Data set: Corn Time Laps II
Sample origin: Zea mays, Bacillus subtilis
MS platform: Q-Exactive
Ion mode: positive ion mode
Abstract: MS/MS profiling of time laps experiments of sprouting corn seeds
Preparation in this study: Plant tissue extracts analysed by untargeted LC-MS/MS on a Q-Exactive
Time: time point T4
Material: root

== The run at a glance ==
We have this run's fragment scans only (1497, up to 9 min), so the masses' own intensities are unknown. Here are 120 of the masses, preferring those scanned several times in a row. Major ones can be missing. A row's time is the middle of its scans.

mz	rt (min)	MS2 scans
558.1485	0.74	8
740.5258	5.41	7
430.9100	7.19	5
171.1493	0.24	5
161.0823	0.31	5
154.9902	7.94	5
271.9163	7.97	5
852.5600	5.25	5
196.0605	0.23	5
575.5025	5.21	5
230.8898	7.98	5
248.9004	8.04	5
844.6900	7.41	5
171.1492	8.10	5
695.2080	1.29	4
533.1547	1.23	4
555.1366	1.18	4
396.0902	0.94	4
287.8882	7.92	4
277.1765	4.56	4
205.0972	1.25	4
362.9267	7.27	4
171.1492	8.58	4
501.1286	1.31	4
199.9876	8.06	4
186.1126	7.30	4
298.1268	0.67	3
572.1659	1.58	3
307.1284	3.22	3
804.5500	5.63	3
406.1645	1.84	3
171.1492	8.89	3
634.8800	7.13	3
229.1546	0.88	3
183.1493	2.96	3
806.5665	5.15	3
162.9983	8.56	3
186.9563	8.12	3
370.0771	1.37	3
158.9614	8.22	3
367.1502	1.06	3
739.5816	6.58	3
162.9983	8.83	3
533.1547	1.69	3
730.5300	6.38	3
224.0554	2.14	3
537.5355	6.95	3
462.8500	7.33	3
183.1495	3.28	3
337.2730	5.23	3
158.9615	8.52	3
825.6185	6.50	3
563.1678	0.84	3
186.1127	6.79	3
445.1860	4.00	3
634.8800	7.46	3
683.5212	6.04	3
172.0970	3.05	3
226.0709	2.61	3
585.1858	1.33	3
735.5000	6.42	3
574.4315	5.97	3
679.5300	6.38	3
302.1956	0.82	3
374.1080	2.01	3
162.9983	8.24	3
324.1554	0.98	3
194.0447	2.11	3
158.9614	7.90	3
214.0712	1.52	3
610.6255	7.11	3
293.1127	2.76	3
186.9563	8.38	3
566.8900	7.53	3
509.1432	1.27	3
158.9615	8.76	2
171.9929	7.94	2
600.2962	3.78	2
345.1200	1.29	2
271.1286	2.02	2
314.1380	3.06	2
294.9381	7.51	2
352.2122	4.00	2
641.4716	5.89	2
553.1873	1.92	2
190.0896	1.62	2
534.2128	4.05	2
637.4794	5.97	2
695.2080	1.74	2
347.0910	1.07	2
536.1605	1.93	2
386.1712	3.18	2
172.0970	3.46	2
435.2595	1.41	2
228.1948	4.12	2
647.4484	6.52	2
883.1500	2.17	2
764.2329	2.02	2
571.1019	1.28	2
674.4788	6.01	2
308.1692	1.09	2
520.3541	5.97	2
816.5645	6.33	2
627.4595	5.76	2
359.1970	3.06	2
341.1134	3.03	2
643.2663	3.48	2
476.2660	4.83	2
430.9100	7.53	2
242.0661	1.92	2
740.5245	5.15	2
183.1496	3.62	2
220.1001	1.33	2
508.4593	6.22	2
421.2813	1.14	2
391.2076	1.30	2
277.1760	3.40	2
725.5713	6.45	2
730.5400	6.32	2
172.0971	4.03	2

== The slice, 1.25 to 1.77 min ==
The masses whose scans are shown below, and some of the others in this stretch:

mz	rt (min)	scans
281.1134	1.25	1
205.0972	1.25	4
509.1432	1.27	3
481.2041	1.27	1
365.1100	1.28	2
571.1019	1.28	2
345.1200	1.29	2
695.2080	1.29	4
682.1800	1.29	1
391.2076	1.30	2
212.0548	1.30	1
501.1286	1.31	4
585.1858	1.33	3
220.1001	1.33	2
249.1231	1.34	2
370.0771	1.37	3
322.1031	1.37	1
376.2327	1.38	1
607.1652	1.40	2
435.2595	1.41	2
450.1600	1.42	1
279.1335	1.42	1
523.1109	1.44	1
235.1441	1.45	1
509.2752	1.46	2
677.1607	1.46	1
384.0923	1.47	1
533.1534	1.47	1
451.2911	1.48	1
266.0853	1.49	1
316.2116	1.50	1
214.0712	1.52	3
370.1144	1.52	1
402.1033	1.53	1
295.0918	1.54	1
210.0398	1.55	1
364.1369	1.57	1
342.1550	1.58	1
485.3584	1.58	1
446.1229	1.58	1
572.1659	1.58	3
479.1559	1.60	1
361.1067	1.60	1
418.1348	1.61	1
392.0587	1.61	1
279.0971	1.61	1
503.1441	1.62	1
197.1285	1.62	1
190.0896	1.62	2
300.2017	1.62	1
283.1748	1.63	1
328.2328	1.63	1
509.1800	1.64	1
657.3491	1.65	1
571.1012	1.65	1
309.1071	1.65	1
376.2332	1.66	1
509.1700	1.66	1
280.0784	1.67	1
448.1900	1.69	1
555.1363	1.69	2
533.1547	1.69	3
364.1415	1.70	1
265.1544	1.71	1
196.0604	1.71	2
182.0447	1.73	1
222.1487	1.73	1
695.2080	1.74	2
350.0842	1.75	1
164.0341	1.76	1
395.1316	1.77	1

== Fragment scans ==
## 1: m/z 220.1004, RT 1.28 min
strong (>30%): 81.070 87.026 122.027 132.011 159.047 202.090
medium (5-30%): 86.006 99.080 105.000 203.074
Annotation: C9H18NO3S+; most likely C9H17NO3S as [M+H]+. No structure assigned. Likely class: Carboxylic acids and derivatives.
Fragment ions: 81.070: C6H9+; 86.006: C3H4NS+; 87.026: C4H7S+; 99.080: C6H11O+; 105.000: C3H5O2S+; 122.027: C3H8NO2S+ loss of C6H10O; 132.011: C4H6NO2S+ loss of C5H12O; 159.047: C7H11O2S+ loss of C2H7NO; 202.090: C9H16NO2S+ loss of H2O; 203.074: C9H15O3S+ loss of NH3

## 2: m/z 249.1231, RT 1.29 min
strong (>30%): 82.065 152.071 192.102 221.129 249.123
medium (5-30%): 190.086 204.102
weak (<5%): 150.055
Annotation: C13H17N2O3+; most likely C13H16N2O3 as [M+H]+. No structure assigned.
Fragment ions: 82.065: C5H8N+; 150.055: C8H8NO2+ loss of C5H9NO; 152.071: C8H10NO2+ loss of C5H7NO; 190.086: C11H12NO2+ loss of C2H5NO; 192.102: C11H14NO2+ loss of C2H3NO; 204.102: C12H14NO2+ loss of CH3NO; 221.129: C12H17N2O2+ loss of CO; 249.123: C13H17N2O3+ (precursor)

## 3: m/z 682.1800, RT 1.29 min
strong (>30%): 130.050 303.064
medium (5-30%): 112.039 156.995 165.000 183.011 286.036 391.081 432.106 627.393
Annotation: Small ions: 130.050 C5H8NO3+, 112.039 C5H6NO2+.

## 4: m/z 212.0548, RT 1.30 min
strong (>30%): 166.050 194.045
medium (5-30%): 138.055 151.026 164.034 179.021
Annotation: Composition C9H10NO5+; not identified further.
Fragment ions: 138.055: C7H8NO2+ loss of C2H2O3; 151.026: C7H5NO3+•; 164.034: C8H6NO3+ loss of CH4O2; 166.050: C8H8NO3+ loss of CH2O2; 179.021: C8H5NO4+•; 194.045: C9H8NO4+ loss of H2O

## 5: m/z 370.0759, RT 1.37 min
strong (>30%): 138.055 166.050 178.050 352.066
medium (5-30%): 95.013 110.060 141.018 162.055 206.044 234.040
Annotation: Composition C15H16NO10+; not identified further.
Fragment ions: 95.013: C5H3O2+; 110.060: C6H8NO+; 138.055: C7H8NO2+; 141.018: C6H5O4+; 162.055: C9H8NO2+; 166.050: C8H8NO3+; 178.050: C9H8NO3+; 206.044: C10H8NO4+; 234.040: C11H8NO5+; 352.066: C15H14NO9+ loss of H2O

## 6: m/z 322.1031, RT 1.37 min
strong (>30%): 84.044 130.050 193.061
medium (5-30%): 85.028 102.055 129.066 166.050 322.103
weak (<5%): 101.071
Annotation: Composition C14H16N3O6+; not identified further.
Fragment ions: 84.044: C4H6NO+; 85.028: C4H5O2+; 101.071: C4H9N2O+; 102.055: C4H8NO2+; 129.066: C5H9N2O2+; 130.050: C5H8NO3+; 166.050: C8H8NO3+; 193.061: C9H9N2O3+; 322.103: C14H16N3O6+ (precursor)

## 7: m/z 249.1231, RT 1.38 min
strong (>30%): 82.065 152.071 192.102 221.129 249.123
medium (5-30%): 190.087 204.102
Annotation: C13H17N2O3+; most likely C13H16N2O3 as [M+H]+. No structure assigned.
Fragment ions: 82.065: C5H8N+; 152.071: C8H10NO2+ loss of C5H7NO; 190.087: C11H12NO2+ loss of C2H5NO; 192.102: C11H14NO2+ loss of C2H3NO; 204.102: C12H14NO2+ loss of CH3NO; 221.129: C12H17N2O2+ loss of CO; 249.123: C13H17N2O3+ (precursor)

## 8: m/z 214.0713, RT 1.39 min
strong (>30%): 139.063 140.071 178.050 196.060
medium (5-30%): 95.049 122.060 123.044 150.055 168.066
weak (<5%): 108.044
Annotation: C9H12NO5+; most likely C9H11NO5 as [M+H]+. No structure assigned.
Fragment ions: 95.049: C6H7O+; 108.044: C6H6NO+; 122.060: C7H8NO+ loss of C2H4O4; 123.044: C7H7O2+ loss of C2H5NO3; 139.063: C7H9NO2+•; 140.071: C7H10NO2+ loss of C2H2O3; 150.055: C8H8NO2+ loss of CH2O2 + H2O; 168.066: C8H10NO3+ loss of CH2O2; 178.050: C9H8NO3+ loss of 2 H2O; 196.060: C9H10NO4+ loss of H2O

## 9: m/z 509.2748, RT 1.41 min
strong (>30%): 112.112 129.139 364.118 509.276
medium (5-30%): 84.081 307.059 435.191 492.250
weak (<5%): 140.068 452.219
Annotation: C28H37N4O5+; most likely C28H36N4O5 as [M+H]+. No structure assigned.
Fragment ions: 84.081: C5H10N+; 112.112: C7H14N+; 129.139: C7H17N2+; 307.059: C18H11O5+; 364.118: C21H18NO5+; 435.191: C25H27N2O5+ loss of C3H10N2; 452.219: C25H30N3O5+ loss of C3H7N; 492.250: C28H34N3O5+ loss of NH3; 509.276: C28H37N4O5+ (precursor)

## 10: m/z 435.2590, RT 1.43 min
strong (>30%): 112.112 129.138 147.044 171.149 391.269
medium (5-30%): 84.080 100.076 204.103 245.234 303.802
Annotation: C22H35N4O5+; most likely C22H34N4O5 as [M+H]+. No structure assigned.
Fragment ions: 84.080: C5H10N+; 100.076: C5H10NO+; 112.112: C7H14N+; 129.138: C7H17N2+; 147.044: C9H7O2+; 171.149: C9H19N2O+; 204.103: C12H14NO2+; 245.234: C12H29N4O+; 391.269: C21H35N4O3+ loss of CO2
Chance of each structure for C22H34N4O5 [M+H]+: NCCCN(CCCCNCCCNC(=O)CC(=O)O)C(=O)C=Cc1ccc(O)cc1 (in silico) (9%); O=C(O)CC(=O)NCCCNCCCCNCCCNC(=O)C=Cc1ccc(O)cc1 (in silico) (5%); something else (86%)

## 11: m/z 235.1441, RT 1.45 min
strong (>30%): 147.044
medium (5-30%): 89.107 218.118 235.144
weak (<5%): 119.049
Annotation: Formula C13H18N2O2, ion [M+H]+. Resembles Coumaroyl putrescin (NCCCCNC(=O)C=Cc1ccc(O)cc1) but not peak for peak; possibly an isomer. Compound class: Phenylpropanoids and polyketides / Cinnamic acids and derivatives.
Fragment ions: 89.107: C4H13N2+; 119.049: C8H7O+; 147.044: C9H7O2+ loss of C4H12N2; 218.118: C13H16NO2+ loss of NH3; 235.144: C13H19N2O2+ (precursor)

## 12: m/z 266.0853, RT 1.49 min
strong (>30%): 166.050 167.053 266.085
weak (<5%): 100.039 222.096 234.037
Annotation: Composition C12H13N2O5+; not identified further. What was isolated is the M+1 isotope of that ion.

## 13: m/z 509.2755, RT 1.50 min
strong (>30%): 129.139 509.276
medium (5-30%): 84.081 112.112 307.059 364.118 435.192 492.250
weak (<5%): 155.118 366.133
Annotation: C28H37N4O5+; most likely C28H36N4O5 as [M+H]+. No structure assigned.
Fragment ions: 84.081: C5H10N+; 112.112: C7H14N+; 129.139: C7H17N2+; 155.118: C8H15N2O+; 307.059: C18H11O5+; 364.118: C21H18NO5+; 366.133: C21H20NO5+; 435.192: C25H27N2O5+ loss of C3H10N2; 492.250: C28H34N3O5+ loss of NH3; 509.276: C28H37N4O5+ (precursor)

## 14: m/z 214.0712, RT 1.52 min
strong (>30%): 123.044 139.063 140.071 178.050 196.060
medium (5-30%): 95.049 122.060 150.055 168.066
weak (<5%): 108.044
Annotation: C9H12NO5+; most likely C9H11NO5 as [M+H]+. No structure assigned.
Fragment ions: 95.049: C6H7O+; 108.044: C6H6NO+; 122.060: C7H8NO+ loss of C2H4O4; 123.044: C7H7O2+ loss of C2H5NO3; 139.063: C7H9NO2+•; 140.071: C7H10NO2+ loss of C2H2O3; 150.055: C8H8NO2+ loss of CH2O2 + H2O; 168.066: C8H10NO3+ loss of CH2O2; 178.050: C9H8NO3+ loss of 2 H2O; 196.060: C9H10NO4+ loss of H2O

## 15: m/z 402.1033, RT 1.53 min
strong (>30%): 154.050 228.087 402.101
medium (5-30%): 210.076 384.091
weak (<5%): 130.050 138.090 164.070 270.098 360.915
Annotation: Precursor ion composition C16H20NO11+; no structure assigned.
Fragment ions: 130.050: C5H8NO3+; 138.090: C8H12NO+; 154.050: C7H8NO3+; 164.070: C9H10NO2+; 210.076: C10H12NO4+; 228.087: C10H14NO5+; 270.098: C12H16NO6+; 384.091: C16H18NO10+ loss of H2O; 402.101: C16H20NO11+ (precursor)

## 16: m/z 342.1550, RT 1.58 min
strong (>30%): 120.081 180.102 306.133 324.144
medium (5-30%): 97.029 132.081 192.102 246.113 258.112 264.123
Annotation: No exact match. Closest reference: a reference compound, O=CC(NC(Cc1ccccc1)C(=O)O)C(O)C(O)C(O)CO ([M+H]+ 328.1391), shifted by +14.0157 (+CH2). Ion C16H24NO7+, neutral C16H23NO7. The link is tentative.
Fragment ions: 97.029: C5H5O2+; 120.081: C8H10N+; 132.081: C9H10N+; 180.102: C10H14NO2+; 192.102: C11H14NO2+; 246.113: C14H16NO3+; 258.112: C15H16NO3+; 264.123: C14H18NO4+ loss of C2H6O3; 306.133: C16H20NO5+ loss of 2 H2O; 324.144: C16H22NO6+ loss of H2O

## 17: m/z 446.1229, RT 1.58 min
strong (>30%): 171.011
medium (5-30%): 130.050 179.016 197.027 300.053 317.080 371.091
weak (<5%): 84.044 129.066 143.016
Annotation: C17H24N3O9S+; most likely C17H23N3O9S as [M+H]+. No structure assigned. Likely class: Carboxylic acids and derivatives.
Fragment ions: 84.044: C4H6NO+; 129.066: C5H9N2O2+; 130.050: C5H8NO3+; 143.016: C6H7O2S+; 171.011: C7H7O3S+; 179.016: C9H7O2S+; 197.027: C9H9O3S+; 300.053: C12H14NO6S+; 317.080: C12H17N2O6S+; 371.091: C15H19N2O7S+ loss of C2H5NO2
Chance of each structure for C17H23N3O9S [M+H]+: COc1cc(O)cc(SCC(NC(=O)CCC(N)C(=O)O)C(=O)NCC(=O)O)c1O (7%); Cc1c(O)cc(O)c(O)c1SCC(NC(=O)CCC(N)C(=O)O)C(=O)NCC(=O)O (in silico) (4%); Cc1cc(O)c(O)c(O)c1SCC(NC(=O)CCC(N)C(=O)O)C(=O)NCC(=O)O (in silico) (4%); Cc1c(SCC(NC(=O)CCC(N)C(=O)O)C(=O)NCC(=O)O)cc(O)c(O)c1O (in silico) (3%); something else (82%)

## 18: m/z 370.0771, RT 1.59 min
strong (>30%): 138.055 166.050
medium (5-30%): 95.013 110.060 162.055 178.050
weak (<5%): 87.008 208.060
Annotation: Composition C15H16NO10+; not identified further.
Fragment ions: 87.008: C3H3O3+; 95.013: C5H3O2+; 110.060: C6H8NO+; 138.055: C7H8NO2+; 162.055: C9H8NO2+; 166.050: C8H8NO3+; 178.050: C9H8NO3+; 208.060: C10H10NO4+

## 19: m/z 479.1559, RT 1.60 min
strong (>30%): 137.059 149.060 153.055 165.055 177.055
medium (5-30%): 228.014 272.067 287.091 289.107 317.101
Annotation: C23H27O11+; most likely C23H26O11 as [M+H]+. No structure assigned.
Fragment ions: 137.059: C8H9O2+; 149.060: C9H9O2+; 153.055: C8H9O3+; 165.055: C9H9O3+; 177.055: C10H9O3+; 272.067: C15H12O5+•; 287.091: C16H15O5+; 289.107: C16H17O5+; 317.101: C17H17O6+

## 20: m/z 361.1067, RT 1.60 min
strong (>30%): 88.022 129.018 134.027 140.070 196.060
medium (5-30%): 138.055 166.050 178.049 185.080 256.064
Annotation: Tentative formulas, best first: C14H21N2O7S+, score 0.30.

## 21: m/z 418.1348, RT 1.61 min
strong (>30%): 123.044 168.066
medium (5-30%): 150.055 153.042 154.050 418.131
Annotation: Tentative formulas, best first: C17H24NO11+, score 0.81; C21H25ClN3O2S+, score 0.16. Under C17H24NO11+: assigned product ions: 168.066 C8H10NO3+, 154.050 C7H8NO3+, 150.055 C8H8NO2+, 123.044 C7H7O2+.

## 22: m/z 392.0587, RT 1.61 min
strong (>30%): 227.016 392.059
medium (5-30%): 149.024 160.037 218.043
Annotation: Tentative composition C15H15NNaO10+.
Fragment ions: 149.024: C8H5O3+; 160.037: C7H7NNaO2+; 218.043: C9H9NNaO4+; 227.016: C7H8NaO7+; 392.059: C15H15NNaO10+ (precursor)

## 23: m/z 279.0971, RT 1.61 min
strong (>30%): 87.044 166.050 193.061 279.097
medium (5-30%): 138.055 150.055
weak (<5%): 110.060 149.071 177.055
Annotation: Tentative formulas, best first: C13H15N2O5+, score 0.85. Top candidate: [M+H]+ of C13H14N2O5. Under C13H15N2O5+: assigned product ions: 193.061 C9H9N2O3+, 177.055 C10H9O3+, 166.050 C8H8NO3+, 150.055 C8H8NO2+, 149.071 C8H9N2O+, 138.055 C7H8NO2+, 110.060 C6H8NO+, 87.044 C4H7O2+. Mass differences fit C5H7NO3 to 150.055.

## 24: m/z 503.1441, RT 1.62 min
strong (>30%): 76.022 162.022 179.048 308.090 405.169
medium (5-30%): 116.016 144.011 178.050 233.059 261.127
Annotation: Mass differences fit H3PO4 to 405.169.

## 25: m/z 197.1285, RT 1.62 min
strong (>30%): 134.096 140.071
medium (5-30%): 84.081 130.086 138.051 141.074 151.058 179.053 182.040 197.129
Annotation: Tentatively alpha-Amino-1H-pyrrole-1-hexanoic acid, NC(CCCCn1cccc1)C(=O)O (C10H16N2O2, [M+H]+).
Fragment ions: 84.081: C5H10N+; 130.086: C6H12NO2+ loss of C4H5N; 134.096: C9H12N+ loss of CH5NO2; 140.071: C7H10NO2+ loss of C3H7N; 197.129: C10H17N2O2+ (precursor)
Chance of each structure for C10H16N2O2 [M+H]+: alpha-Amino-1H-pyrrole-1-hexanoic acid, NC(CCCCn1cccc1)C(=O)O (68%); something else (32%)

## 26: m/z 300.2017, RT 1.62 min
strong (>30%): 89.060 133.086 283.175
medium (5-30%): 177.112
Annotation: Best structure, with high confidence: Hexaethylene glycol, OCCOCCOCCOCCOCCOCCO (C12H26O7, [M+NH4]+). Likely class: Organooxygen compounds.
Fragment ions: 89.060: C4H9O2+; 133.086: C6H13O3+; 283.175: C12H27O7+ loss of NH3
Chance of each structure for C12H26O7 [M+NH4]+: Hexaethylene glycol, OCCOCCOCCOCCOCCOCCO (95%); something else (5%)

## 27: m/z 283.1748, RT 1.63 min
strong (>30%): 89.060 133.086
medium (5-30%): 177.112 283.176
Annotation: Comes out with scan 26, and the two masses fit one molecule, C12H26O7, as [M+NH4]+ there and [M+H]+ here. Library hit: Hexaethylene glycol; C12H26O7; [M+H]+; C(COCCO)OCCOCCOCCOCCO. Belongs to Organooxygen compounds.
Fragment ions: 89.060: C4H9O2+; 133.086: C6H13O3+; 177.112: C8H17O4+; 283.176: C12H27O7+ (precursor)

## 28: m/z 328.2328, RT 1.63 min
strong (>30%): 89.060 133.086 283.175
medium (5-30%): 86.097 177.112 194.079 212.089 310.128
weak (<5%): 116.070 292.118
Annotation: Tentatively CCOCCOCCOCCOCCOCCOCCO (C14H30O7, [M+NH4]+). Likely class: Organooxygen compounds.
Fragment ions: 89.060: C4H9O2+; 133.086: C6H13O3+; 177.112: C8H17O4+; 283.175: C12H27O7+ loss of C2H7N
Chance of each structure for C14H30O7 [M+NH4]+: CCOCCOCCOCCOCCOCCOCCO (62%); something else (38%)

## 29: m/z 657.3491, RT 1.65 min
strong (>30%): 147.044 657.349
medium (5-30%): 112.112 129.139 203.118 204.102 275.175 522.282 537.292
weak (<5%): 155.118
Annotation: Tentative composition C34H49N4O9+.
Fragment ions: 112.112: C7H14N+; 129.139: C7H17N2+; 147.044: C9H7O2+; 155.118: C8H15N2O+; 203.118: C12H15N2O+; 204.102: C12H14NO2+; 275.175: C16H23N2O2+; 537.292: C26H41N4O8+; 657.349: C34H49N4O9+ (precursor)
Chance of each structure for C34H48N4O9 [M+H]+: O=C1CC(c2ccc(O)cc2)NCCCNCCCCN(C(=O)C=Cc2ccc(OC3OC(CO)C(O)C(O)C3O)cc2)CCCN1 (in silico) (11%); O=C1CC(c2ccc(OC3OC(CO)C(O)C(O)C3O)cc2)NCCCNCCCCN(C(=O)C=Cc2ccc(O)cc2)CCCN1 (in silico) (3%); something else (86%)

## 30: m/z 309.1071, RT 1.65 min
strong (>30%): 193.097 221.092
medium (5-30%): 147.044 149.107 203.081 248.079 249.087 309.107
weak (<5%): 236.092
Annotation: Likely calcium adduct ion: CaC8H21N4O6+.

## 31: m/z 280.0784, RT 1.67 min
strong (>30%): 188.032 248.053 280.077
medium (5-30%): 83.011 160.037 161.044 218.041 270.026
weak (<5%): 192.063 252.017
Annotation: C11H15NNaO6+; most likely C11H15NO6 as [M+Na]+. No structure assigned. Another ion of the same compound would help confirm this.
Fragment ions: 83.011: C2H4NaO2+; 160.037: C7H7NNaO2+; 161.044: C6H9O5+; 188.032: C8H7NNaO3+ loss of C3H8O3; 192.063: C8H11NNaO3+ loss of C3H4O3; 218.041: C9H9NNaO4+ loss of C2H6O2; 248.053: C10H11NNaO5+ loss of CH4O; 280.077: C11H15NNaO6+ (precursor)

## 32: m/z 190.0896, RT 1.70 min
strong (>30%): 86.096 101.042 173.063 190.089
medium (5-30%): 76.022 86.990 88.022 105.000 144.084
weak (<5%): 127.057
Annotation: Tentatively 2-(2-methylpropyl)-1,3-thiazolidine-4-carboxylic acid, CC(C)CC1NC(C(=O)O)CS1 (C8H15NO2S, [M+H]+). Likely class: Carboxylic acids and derivatives.
Fragment ions: 76.022: C2H6NS+; 86.096: C5H12N+; 86.990: C3H3OS+; 88.022: C3H6NS+; 101.042: C5H9S+ loss of C3H7NO2; 105.000: C3H5O2S+ loss of C5H11N; 127.057: C7H11S+ loss of CH5NO2; 144.084: C7H14NS+ loss of CH2O2; 173.063: C8H13O2S+ loss of NH3; 190.089: C8H16NO2S+ (precursor)
Chance of each structure for C8H15NO2S [M+H]+: 2-(2-methylpropyl)-1,3-thiazolidine-4-carboxylic acid, CC(C)CC1NC(C(=O)O)CS1 (68%); 2-butan-2-yl-1,3-thiazolidine-4-carboxylic acid, CCC(C)C1NC(C(=O)O)CS1 (5%); something else (27%)

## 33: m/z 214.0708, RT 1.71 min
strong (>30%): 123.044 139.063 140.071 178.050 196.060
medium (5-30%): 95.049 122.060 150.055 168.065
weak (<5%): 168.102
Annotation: C9H12NO5+; most likely C9H11NO5 as [M+H]+. No structure assigned.
Fragment ions: 95.049: C6H7O+; 122.060: C7H8NO+ loss of C2H4O4; 123.044: C7H7O2+ loss of C2H5NO3; 139.063: C7H9NO2+•; 140.071: C7H10NO2+ loss of C2H2O3; 150.055: C8H8NO2+ loss of CH2O2 + H2O; 168.065: C8H10NO3+ loss of CH2O2; 178.050: C9H8NO3+ loss of 2 H2O; 196.060: C9H10NO4+ loss of H2O

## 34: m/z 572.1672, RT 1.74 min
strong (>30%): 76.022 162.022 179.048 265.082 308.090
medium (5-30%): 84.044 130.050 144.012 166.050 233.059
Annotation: C22H30N5O11S+; most likely C22H29N5O11S as [M+H]+. No structure assigned. Likely class: Carboxylic acids and derivatives.
Fragment ions: 76.022: C2H6NS+; 84.044: C4H6NO+; 130.050: C5H8NO3+; 144.012: C5H6NO2S+; 162.022: C5H8NO3S+; 166.050: C8H8NO3+; 265.082: C12H13N2O5+

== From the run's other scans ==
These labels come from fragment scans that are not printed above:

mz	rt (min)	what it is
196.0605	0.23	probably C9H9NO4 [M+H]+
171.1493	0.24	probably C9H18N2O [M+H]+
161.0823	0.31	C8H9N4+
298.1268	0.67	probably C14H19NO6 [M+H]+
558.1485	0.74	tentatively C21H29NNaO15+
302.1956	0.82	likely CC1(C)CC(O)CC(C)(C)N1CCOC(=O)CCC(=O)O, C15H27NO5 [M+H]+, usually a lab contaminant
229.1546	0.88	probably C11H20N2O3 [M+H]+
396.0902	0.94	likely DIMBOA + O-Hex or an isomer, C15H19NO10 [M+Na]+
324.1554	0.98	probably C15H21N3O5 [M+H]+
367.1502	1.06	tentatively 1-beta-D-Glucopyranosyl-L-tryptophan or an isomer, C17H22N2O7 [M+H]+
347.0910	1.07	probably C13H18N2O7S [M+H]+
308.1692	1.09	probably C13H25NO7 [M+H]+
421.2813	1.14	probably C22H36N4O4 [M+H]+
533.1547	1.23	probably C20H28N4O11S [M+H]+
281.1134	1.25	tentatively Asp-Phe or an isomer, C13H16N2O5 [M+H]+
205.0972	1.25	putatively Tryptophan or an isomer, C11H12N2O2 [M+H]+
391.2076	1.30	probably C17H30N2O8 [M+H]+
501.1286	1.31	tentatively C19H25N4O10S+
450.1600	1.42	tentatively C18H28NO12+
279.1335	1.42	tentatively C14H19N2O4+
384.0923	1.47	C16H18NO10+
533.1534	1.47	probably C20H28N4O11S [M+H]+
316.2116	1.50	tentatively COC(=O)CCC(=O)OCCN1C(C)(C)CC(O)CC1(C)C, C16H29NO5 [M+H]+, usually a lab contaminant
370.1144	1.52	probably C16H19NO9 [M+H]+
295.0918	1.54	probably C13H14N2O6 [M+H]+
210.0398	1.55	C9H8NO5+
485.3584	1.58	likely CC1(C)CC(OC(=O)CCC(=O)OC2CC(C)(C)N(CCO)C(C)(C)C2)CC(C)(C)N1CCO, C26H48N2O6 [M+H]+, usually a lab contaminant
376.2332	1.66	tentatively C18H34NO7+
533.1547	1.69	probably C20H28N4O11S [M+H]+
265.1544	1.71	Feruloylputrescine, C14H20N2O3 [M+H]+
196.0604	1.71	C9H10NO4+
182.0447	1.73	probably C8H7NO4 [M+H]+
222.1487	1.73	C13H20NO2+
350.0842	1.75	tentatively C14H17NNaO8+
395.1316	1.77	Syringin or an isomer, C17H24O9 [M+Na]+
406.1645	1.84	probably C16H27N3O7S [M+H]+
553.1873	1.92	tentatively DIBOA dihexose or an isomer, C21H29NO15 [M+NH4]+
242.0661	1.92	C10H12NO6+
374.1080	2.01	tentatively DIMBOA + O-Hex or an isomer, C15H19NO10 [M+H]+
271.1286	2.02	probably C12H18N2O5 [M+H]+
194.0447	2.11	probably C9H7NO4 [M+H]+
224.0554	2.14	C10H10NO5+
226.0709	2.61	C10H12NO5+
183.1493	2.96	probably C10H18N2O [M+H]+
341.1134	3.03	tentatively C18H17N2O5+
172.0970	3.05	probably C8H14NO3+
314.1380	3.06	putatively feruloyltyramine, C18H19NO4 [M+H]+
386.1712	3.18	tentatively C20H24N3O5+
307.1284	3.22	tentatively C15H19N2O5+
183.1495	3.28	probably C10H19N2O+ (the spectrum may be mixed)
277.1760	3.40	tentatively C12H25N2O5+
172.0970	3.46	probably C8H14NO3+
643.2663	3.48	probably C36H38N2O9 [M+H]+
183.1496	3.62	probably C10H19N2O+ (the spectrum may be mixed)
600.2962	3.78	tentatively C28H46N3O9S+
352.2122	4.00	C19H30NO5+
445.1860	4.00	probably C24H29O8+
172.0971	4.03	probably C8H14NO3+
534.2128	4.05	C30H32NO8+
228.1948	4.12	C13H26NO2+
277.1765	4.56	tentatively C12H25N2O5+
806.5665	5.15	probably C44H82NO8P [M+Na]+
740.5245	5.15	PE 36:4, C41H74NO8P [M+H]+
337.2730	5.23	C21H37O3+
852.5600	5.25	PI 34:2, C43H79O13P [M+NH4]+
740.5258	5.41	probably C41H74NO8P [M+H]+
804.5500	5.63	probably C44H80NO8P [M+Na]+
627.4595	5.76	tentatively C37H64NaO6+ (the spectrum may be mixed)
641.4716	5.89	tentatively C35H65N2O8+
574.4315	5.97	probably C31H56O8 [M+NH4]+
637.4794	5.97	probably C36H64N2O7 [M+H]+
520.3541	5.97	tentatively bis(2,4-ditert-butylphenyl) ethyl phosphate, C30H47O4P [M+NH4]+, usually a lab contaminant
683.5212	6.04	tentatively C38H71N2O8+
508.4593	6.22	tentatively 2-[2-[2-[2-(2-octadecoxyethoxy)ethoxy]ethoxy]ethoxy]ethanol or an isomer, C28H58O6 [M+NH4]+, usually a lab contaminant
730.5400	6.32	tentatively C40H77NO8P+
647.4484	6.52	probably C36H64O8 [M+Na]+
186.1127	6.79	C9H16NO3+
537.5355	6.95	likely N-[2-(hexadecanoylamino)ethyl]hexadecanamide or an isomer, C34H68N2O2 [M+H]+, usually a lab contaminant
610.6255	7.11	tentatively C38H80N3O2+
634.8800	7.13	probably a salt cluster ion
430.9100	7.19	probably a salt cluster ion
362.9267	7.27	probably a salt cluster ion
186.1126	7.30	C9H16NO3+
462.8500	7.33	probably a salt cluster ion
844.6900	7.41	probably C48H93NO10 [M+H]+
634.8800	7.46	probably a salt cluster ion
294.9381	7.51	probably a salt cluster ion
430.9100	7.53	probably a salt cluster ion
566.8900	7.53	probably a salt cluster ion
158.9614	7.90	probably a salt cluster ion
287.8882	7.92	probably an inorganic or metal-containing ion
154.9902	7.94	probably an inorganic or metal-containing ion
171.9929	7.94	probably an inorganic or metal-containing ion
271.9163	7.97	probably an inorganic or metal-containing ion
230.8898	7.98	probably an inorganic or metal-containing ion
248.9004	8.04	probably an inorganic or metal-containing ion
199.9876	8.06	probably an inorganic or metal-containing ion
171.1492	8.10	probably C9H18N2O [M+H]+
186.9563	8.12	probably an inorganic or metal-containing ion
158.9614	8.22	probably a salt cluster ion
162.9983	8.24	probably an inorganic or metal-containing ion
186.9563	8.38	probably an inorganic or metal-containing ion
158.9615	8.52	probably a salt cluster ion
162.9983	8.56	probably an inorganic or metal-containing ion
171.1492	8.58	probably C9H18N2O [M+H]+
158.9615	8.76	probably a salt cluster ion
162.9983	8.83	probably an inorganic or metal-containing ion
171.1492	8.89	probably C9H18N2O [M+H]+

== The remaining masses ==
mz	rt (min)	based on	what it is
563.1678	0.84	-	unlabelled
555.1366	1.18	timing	probably [M+Na]+ of the molecule that gives 533.1547 (C20H28N4O11S)
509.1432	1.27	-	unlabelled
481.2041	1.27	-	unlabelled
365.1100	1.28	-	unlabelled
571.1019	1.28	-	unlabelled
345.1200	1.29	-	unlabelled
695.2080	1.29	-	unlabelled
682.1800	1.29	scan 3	unlabelled
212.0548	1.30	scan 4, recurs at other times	C9H10NO5+ (perhaps background, or a peak's tail)
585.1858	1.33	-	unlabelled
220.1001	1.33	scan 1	probably C9H17NO3S [M+H]+
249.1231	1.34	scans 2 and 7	probably C13H16N2O3 [M+H]+
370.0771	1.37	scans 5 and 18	C15H16NO10+
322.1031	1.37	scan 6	C14H16N3O6+
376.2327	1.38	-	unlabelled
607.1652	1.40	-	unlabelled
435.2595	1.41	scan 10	probably C22H34N4O5 [M+H]+
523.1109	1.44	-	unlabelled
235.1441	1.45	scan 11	tentatively Coumaroyl putrescin or an isomer, C13H18N2O2 [M+H]+
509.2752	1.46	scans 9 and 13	probably C28H36N4O5 [M+H]+
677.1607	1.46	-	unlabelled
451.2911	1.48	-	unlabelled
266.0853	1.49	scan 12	perhaps an isotope peak of C12H13N2O5+
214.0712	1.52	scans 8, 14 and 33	probably C9H11NO5 [M+H]+
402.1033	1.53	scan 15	C16H20NO11+
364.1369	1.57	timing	probably [M+Na]+ of the molecule that gives 342.1550 (C16H23NO7)
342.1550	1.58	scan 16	probably C16H23NO7 [M+H]+
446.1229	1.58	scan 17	probably C17H23N3O9S [M+H]+
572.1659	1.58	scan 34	probably C22H29N5O11S [M+H]+
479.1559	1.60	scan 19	probably C23H26O11 [M+H]+
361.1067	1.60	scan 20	unlabelled
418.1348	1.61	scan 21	unlabelled
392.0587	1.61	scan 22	tentatively C15H15NNaO10+
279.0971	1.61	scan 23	unlabelled
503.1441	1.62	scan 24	unlabelled
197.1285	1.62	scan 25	tentatively alpha-Amino-1H-pyrrole-1-hexanoic acid, C10H16N2O2 [M+H]+
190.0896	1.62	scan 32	tentatively 2-(2-methylpropyl)-1,3-thiazolidine-4-carboxylic acid, C8H15NO2S [M+H]+
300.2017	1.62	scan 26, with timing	probably [M+NH4]+ of the molecule that gives 283.1748 (putatively Hexaethylene glycol), usually a lab contaminant
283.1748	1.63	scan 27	putatively Hexaethylene glycol, C12H26O7 [M+H]+, usually a lab contaminant
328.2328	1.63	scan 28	tentatively CCOCCOCCOCCOCCOCCOCCO, C14H30O7 [M+NH4]+, usually a lab contaminant
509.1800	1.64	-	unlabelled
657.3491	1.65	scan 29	tentatively C34H49N4O9+
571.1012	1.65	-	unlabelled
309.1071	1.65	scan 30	probably a calcium adduct ion
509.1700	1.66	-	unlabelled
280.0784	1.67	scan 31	probably C11H15NO6 [M+Na]+
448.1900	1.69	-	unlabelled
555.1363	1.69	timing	probably [M+Na]+ of the molecule that gives 533.1547 (C20H28N4O11S)
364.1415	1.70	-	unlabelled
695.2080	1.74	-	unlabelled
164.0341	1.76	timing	probably [M+H-H2O]+ of the molecule that gives 182.0447 (C8H7NO4)
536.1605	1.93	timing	probably [M+H]+ of the molecule that gives 553.1873 (tentatively DIBOA dihexose or an isomer)
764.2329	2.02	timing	probably [2M+NH4]+ of the molecule that gives 374.1080 (tentatively DIMBOA + O-Hex or an isomer)
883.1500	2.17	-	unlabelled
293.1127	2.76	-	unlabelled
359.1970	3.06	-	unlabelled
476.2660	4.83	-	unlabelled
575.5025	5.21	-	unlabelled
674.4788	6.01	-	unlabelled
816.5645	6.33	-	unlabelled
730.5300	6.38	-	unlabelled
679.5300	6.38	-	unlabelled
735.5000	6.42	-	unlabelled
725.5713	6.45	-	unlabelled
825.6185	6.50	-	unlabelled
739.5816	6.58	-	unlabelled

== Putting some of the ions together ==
- At 1.23 min, 2 masses probably come from one molecule, C20H28N4O11S: 533.1547 [M+H]+ and 555.1366 [M+Na]+.
- At 1.58 min, 2 masses probably come from one molecule, C16H23NO7: 342.1550 [M+H]+ and 364.1369 [M+Na]+.
- At 1.63 min, 2 masses probably come from one molecule, putatively Hexaethylene glycol (C12H26O7), usually a lab contaminant: 283.1748 [M+H]+ and 300.2017 [M+NH4]+.
- At 1.69 min, 2 masses probably come from one molecule, C20H28N4O11S: 533.1547 [M+H]+ and 555.1363 [M+Na]+.
- At 1.73 min, 2 masses probably come from one molecule, C8H7NO4: 182.0447 [M+H]+ and 164.0341 [M+H-H2O]+.
- At 1.92 min, 2 masses probably come from one molecule, tentatively DIBOA dihexose or an isomer (C21H29NO15): 553.1873 [M+NH4]+ and 536.1605 [M+H]+.
- At 2.01 min, 2 masses probably come from one molecule, tentatively DIMBOA + O-Hex or an isomer (C15H19NO10): 374.1080 [M+H]+ and 764.2329 [2M+NH4]+.